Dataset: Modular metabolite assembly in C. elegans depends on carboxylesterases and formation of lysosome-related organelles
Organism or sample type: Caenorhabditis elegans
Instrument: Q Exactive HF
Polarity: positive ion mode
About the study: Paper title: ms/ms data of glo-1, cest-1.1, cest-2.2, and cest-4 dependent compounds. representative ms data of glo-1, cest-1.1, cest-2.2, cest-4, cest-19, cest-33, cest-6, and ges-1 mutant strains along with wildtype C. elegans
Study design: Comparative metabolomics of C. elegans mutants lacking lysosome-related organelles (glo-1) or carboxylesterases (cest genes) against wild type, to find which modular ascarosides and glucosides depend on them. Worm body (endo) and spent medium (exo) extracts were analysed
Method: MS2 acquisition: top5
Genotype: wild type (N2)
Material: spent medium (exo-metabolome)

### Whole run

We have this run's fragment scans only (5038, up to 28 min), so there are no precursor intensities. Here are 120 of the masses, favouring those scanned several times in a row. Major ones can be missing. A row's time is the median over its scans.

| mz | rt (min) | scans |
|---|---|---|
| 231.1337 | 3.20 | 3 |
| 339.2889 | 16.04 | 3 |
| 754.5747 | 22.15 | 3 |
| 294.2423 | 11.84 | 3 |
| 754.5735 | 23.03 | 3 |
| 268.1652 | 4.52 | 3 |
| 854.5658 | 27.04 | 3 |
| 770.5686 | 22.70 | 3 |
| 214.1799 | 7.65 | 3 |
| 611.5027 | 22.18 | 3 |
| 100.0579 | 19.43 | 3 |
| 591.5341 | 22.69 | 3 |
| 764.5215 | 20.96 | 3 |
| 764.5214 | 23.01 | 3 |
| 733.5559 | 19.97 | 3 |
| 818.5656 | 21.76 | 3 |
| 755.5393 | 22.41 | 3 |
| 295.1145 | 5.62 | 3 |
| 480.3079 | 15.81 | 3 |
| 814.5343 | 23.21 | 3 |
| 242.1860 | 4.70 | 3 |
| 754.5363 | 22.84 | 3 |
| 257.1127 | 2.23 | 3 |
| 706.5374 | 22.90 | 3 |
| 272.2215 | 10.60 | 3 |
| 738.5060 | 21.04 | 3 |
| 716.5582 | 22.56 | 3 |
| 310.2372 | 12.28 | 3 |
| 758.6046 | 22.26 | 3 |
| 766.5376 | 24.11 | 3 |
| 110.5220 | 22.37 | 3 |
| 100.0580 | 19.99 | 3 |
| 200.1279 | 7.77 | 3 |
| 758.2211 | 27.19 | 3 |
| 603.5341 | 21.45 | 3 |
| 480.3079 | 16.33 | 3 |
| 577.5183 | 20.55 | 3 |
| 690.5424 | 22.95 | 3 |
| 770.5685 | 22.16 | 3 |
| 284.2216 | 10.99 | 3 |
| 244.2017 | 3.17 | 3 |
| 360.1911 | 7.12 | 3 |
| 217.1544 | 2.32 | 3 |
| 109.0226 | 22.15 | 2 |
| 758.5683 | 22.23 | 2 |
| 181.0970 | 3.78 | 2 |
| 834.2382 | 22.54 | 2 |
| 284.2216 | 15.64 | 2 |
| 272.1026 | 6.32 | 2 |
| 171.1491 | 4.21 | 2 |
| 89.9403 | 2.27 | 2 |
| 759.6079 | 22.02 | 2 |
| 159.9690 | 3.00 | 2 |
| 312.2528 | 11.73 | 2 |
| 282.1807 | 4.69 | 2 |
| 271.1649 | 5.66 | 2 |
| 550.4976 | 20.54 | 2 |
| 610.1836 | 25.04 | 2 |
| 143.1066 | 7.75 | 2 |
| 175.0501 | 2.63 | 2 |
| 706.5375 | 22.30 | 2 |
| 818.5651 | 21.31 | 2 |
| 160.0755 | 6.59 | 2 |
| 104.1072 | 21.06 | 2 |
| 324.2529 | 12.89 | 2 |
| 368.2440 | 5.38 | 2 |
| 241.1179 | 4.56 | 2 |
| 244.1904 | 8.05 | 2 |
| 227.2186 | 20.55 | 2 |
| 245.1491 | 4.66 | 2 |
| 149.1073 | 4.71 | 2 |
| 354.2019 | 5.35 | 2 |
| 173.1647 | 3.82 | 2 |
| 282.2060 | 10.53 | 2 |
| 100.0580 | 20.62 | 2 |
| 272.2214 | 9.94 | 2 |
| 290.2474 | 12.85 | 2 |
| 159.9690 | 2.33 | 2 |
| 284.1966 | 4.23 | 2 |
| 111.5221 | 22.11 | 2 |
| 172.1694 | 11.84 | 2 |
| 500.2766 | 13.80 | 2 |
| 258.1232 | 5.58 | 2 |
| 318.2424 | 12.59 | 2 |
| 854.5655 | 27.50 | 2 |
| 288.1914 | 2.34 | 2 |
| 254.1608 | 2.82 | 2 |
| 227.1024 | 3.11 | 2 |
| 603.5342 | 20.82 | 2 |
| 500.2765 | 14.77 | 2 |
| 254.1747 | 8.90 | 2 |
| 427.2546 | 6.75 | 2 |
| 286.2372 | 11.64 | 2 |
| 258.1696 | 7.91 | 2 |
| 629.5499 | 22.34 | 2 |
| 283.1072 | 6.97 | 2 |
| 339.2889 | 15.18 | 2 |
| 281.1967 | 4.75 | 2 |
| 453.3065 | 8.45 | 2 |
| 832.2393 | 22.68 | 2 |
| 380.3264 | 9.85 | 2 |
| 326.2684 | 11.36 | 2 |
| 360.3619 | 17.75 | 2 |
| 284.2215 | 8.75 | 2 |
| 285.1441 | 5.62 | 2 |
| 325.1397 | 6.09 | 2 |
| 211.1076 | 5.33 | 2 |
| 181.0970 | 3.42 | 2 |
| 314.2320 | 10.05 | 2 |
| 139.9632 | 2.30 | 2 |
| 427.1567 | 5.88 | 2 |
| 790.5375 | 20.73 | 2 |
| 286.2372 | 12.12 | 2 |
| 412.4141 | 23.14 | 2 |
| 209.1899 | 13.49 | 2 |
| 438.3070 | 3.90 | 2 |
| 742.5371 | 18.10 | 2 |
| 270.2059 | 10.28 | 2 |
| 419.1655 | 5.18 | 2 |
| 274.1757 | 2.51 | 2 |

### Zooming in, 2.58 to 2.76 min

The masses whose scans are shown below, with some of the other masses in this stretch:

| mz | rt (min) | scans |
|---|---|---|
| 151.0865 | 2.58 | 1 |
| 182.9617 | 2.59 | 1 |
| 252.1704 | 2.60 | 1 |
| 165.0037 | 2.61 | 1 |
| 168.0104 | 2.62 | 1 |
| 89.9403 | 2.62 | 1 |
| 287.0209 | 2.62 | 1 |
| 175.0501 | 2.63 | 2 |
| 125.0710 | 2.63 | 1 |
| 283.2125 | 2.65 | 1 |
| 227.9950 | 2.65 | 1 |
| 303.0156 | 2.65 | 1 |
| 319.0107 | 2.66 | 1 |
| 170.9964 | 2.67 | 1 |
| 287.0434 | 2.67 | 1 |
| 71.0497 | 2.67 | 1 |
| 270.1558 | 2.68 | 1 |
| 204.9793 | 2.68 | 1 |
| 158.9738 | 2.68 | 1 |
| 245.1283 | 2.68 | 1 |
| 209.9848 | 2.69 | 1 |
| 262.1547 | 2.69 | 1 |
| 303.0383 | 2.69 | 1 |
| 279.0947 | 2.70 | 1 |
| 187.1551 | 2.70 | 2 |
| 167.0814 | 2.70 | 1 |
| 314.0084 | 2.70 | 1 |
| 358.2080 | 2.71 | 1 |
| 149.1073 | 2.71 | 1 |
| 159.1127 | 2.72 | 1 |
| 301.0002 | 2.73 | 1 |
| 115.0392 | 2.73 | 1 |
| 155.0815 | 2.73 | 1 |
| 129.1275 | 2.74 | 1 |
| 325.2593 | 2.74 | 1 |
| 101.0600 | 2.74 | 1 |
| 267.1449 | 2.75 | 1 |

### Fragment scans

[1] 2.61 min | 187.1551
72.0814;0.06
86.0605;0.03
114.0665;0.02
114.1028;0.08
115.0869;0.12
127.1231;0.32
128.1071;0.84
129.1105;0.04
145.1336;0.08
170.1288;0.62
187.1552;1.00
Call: C8H19N4O+; most likely C8H18N4O as [M+H]+. No structure assigned. Class: Carboxylic acids and derivatives.
Peaks:
- 72.0814: C4H10N+
- 114.1028: C5H12N3+ (C3H7NO lost)
- 115.0869: C5H11N2O+ (C3H8N2 lost)
- 127.1231: C7H15N2+ (CH4N2O lost)
- 128.1071: C7H14NO+ (CH5N3 lost)
- 145.1336: C7H17N2O+ (CH2N2 lost)
- 170.1288: C8H16N3O+ (NH3 lost)
- 187.1552: precursor
Structure candidates for C8H18N4O [M+H]+, most likely first:
- C3:0 Agmatine, CCC(=O)NCCCCNC(=N)N, p=38%
- CC(=O)CNCCCCNC(=N)N, p=12%
- CCC(=O)NC(=N)NCCCCN (in silico), p=4%
- something else, p=46%

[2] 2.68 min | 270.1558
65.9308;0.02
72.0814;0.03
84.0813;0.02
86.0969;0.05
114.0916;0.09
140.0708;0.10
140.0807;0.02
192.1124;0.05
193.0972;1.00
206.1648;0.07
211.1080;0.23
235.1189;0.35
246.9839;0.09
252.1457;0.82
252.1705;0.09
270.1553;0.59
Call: C11H20N5O3+; most likely C11H19N5O3 as [M+H]+. No structure assigned.
Peaks:
- 86.0969: C5H12N+
- 114.0916: C6H12NO+
- 140.0708: C7H10NO2+
- 193.0972: C10H13N2O2+ (CH7N3O lost)
- 211.1080: C10H15N2O3+ (CH5N3 lost)
- 235.1189: C11H15N4O2+ (H2O + NH3 lost)
- 252.1457: C11H18N5O2+ (H2O lost)
- 270.1553: precursor
Structure candidates for C11H19N5O3 [M+H]+, most likely first:
- N=C(N)NCCCC1NC(=O)C2(O)CCCN2C1=O (in silico), p=16%
- N=C(N)NCCCC1(O)NC(=O)C2CCCN2C1=O (in silico), p=3%
- something else, p=81%

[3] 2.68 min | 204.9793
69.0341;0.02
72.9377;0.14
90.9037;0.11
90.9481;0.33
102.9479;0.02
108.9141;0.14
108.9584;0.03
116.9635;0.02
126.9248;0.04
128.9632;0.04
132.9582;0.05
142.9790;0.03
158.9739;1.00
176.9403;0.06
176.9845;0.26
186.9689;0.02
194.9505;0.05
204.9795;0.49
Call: Likely inorganic or metal-containing ion.

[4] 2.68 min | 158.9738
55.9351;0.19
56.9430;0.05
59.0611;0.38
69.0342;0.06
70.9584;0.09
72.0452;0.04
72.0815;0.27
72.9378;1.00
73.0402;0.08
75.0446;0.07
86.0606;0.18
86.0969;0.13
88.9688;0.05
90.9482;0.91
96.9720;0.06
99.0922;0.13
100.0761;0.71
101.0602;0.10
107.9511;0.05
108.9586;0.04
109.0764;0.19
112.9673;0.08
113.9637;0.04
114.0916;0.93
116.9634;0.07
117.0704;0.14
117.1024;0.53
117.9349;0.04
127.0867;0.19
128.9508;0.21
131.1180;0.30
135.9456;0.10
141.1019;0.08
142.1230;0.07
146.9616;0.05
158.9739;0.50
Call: Reads as iron adduct ion (FeC4H7O3+).

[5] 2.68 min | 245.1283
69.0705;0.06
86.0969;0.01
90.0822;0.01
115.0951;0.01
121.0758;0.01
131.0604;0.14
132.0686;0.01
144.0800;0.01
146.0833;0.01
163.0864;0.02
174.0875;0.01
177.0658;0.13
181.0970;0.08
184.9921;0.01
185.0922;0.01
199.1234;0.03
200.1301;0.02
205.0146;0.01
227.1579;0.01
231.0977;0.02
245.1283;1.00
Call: C14H17N2O2+; most likely C14H16N2O2 as [M+H]+. No structure assigned.
Peaks:
- 69.0705: C5H9+
- 86.0969: C5H12N+
- 121.0758: C7H9N2+
- 131.0604: C8H7N2+
- 163.0864: C9H11N2O+ (C5H6O lost)
- 177.0658: C9H9N2O2+ (C5H8 lost)
- 181.0970: C9H13N2O2+ (C5H4 lost)
- 199.1234: C13H15N2+ (CH2O2 lost)
- 245.1283: precursor

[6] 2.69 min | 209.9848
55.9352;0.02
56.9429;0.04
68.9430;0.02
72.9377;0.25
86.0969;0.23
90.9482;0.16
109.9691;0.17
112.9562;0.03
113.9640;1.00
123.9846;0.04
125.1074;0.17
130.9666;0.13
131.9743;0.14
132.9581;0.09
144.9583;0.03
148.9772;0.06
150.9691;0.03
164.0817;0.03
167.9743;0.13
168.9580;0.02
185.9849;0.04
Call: Likely inorganic or metal-containing ion.

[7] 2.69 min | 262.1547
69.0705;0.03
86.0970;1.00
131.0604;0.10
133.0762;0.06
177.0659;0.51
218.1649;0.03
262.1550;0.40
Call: Elutes with scan 5, and together they fit one molecule, C14H16N2O2, as [M+H]+ there and [M+NH4]+ here. So this ion is probably C14H20N3O2+.
Peaks:
- 86.0970: C5H12N+
- 131.0604: C8H7N2+
- 133.0762: C8H9N2+
- 177.0659: C9H9N2O2+ (C5H11N lost)
- 262.1550: precursor

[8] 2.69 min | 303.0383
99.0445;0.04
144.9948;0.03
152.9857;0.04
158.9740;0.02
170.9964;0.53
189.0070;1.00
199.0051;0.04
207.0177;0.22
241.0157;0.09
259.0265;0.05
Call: Likely metal adduct ion.

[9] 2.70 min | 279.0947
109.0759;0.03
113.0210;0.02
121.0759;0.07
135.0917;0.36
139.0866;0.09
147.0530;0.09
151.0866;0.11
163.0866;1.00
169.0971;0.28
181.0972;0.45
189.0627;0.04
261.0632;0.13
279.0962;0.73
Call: C11H16N2NaO5+; most likely C11H16N2O5 as [M+Na]+. No structure assigned. This ion alone may not settle the call.
Peaks:
- 121.0759: C7H9N2+
- 135.0917: C8H11N2+
- 139.0866: C7H11N2O+
- 147.0530: C6H8N2NaO+
- 151.0866: C8H11N2O+
- 163.0866: C9H11N2O+
- 169.0971: C8H13N2O2+
- 181.0972: C9H13N2O2+ (C2H3NaO3 lost)
- 279.0962: precursor

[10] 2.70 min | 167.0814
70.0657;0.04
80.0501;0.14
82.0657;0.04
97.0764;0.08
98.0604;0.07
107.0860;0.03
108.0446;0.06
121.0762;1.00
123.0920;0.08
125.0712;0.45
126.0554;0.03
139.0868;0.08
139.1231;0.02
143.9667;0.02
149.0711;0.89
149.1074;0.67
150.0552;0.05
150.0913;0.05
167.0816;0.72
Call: C8H11N2O2+; most likely C8H10N2O2 as [M+H]+. No structure assigned.
Peaks:
- 80.0501: C5H6N+ (C3H5NO2 lost)
- 82.0657: C5H8N+ (C3H3NO2 lost)
- 97.0764: C5H9N2+ (C3H2O2 lost)
- 98.0604: C5H8NO+ (C3H3NO lost)
- 108.0446: C6H6NO+ (C2H5NO lost)
- 121.0762: C7H9N2+ (CH2O2 lost)
- 123.0920: C7H11N2+ (CO2 lost)
- 125.0712: C6H9N2O+ (C2H2O lost)
- 139.0868: C7H11N2O+ (CO lost)
- 149.0711: C8H9N2O+ (H2O lost)
- 150.0552: C8H8NO2+ (NH3 lost)
- 167.0816: precursor

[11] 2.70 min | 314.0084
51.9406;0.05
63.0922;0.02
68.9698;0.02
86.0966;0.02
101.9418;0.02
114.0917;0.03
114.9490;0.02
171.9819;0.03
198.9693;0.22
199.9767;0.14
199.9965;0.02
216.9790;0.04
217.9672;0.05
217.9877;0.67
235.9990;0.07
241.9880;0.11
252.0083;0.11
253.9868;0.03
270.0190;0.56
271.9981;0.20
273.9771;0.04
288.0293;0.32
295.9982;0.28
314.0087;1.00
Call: Losses from the precursor: H2O to 295.9982, C2H2O to 271.9981, CO2 to 270.0190. No formula scored well. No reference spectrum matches.

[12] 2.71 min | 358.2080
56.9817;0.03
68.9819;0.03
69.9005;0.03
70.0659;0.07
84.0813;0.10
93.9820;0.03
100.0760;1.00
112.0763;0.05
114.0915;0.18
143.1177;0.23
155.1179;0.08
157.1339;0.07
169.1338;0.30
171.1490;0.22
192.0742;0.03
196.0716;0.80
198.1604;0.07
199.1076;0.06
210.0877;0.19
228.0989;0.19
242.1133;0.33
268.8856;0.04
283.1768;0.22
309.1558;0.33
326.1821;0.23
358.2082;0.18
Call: Losses from the precursor: CH4O to 326.1821, C2H5NO2 to 283.1768. Low-mass fragments fit 169.1338 C9H17N2O+, 157.1339 C8H17N2O+, 155.1179 C8H15N2O+, 114.0915 C6H12NO+, 112.0763 C6H10NO+, 100.0760 C5H10NO+, 84.0813 C5H10N+. No formula scored well. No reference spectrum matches.

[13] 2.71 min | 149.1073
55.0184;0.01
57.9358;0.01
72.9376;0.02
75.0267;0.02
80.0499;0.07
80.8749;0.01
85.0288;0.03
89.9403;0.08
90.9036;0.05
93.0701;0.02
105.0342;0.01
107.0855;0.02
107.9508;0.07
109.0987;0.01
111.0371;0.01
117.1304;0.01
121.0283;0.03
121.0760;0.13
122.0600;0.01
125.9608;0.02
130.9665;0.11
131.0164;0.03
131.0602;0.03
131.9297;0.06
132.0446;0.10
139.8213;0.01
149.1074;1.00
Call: C9H13N2+; most likely C9H12N2 as [M+H]+. No structure assigned.

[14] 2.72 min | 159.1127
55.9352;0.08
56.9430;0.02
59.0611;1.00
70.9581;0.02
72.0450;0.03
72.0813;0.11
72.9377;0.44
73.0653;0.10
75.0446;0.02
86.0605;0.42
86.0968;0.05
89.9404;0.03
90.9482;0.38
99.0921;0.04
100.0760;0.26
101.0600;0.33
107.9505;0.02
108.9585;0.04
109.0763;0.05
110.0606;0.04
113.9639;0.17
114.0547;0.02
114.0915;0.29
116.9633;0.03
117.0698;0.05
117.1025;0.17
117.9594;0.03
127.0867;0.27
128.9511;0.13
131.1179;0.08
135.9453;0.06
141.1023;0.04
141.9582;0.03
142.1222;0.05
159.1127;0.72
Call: C7H15N2O2+; most likely C7H14N2O2 as [M+H]+. No structure assigned.
Peaks:
- 59.0611: C2H7N2+
- 72.0813: C4H10N+ (C3H5NO2 lost)
- 73.0653: C4H9O+ (C3H6N2O lost)
- 86.0605: C4H8NO+ (C3H7NO lost)
- 86.0968: C5H12N+ (C2H3NO2 lost)
- 100.0760: C5H10NO+ (C2H5NO lost)
- 101.0600: C5H9O2+ (C2H6N2 lost)
- 109.0763: C6H9N2+
- 110.0606: C6H8NO+
- 114.0915: C6H12NO+ (CH3NO lost)
- 117.1025: C5H13N2O+ (C2H2O lost)
- 127.0867: C6H11N2O+ (CH4O lost)
- 131.1179: C6H15N2O+ (CO lost)
- 159.1127: precursor

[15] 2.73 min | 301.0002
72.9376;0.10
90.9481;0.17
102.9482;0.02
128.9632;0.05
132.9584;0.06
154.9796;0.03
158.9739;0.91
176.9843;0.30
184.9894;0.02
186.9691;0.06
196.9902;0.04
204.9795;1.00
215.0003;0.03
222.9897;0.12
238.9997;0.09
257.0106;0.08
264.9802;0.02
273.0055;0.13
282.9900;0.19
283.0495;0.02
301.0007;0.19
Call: Likely inorganic or metal-containing ion.

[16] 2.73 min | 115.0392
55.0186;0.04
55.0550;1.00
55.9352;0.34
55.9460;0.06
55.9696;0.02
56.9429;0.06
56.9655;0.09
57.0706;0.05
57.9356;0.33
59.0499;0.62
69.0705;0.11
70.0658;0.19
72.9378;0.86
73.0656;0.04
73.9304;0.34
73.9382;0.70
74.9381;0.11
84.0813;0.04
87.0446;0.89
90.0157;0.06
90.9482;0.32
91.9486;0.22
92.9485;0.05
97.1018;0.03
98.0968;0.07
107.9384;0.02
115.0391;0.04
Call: Losses from the precursor: CO to 87.0446. Low-mass fragments fit 87.0446 C4H7O2+. No formula scored well. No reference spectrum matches.

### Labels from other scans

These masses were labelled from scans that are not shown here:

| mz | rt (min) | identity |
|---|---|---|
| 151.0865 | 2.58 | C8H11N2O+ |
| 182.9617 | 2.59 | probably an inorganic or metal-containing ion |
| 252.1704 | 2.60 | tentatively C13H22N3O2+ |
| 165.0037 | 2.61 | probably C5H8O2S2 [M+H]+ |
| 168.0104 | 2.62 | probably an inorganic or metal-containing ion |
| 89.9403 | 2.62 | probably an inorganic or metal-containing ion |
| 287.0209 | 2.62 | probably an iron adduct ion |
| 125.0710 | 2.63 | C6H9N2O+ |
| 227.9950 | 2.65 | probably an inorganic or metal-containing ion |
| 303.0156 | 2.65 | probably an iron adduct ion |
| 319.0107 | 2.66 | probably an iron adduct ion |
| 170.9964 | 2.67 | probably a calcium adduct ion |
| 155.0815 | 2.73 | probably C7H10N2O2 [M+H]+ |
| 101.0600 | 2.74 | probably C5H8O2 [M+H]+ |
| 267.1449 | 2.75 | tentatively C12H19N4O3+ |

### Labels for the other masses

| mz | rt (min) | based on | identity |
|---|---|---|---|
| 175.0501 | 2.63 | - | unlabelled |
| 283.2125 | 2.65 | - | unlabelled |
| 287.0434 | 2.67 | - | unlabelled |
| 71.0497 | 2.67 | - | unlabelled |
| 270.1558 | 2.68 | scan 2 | probably C11H19N5O3 [M+H]+ |
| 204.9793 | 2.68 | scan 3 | probably an inorganic or metal-containing ion |
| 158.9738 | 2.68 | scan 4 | probably an iron adduct ion |
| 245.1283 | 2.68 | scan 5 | probably C14H16N2O2 [M+H]+ |
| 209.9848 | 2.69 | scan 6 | probably an inorganic or metal-containing ion |
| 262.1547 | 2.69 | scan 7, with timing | probably [M+NH4]+ of the molecule that gives 245.1283 (C14H16N2O2) |
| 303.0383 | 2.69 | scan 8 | probably a metal adduct ion |
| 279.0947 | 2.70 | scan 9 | probably C11H16N2O5 [M+Na]+ |
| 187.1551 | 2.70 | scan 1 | probably C8H18N4O [M+H]+ |
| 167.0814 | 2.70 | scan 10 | probably C8H10N2O2 [M+H]+ |
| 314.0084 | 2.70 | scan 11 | unlabelled |
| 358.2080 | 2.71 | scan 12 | unlabelled |
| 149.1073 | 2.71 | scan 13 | probably C9H12N2 [M+H]+ |
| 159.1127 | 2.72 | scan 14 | probably C7H14N2O2 [M+H]+ |
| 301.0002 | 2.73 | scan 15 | probably an inorganic or metal-containing ion |
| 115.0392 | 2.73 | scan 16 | unlabelled |
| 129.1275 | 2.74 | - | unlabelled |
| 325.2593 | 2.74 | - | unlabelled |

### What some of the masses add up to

- At 2.68 min, 2 masses probably come from one molecule, C14H16N2O2: 245.1283 [M+H]+ and 262.1547 [M+NH4]+.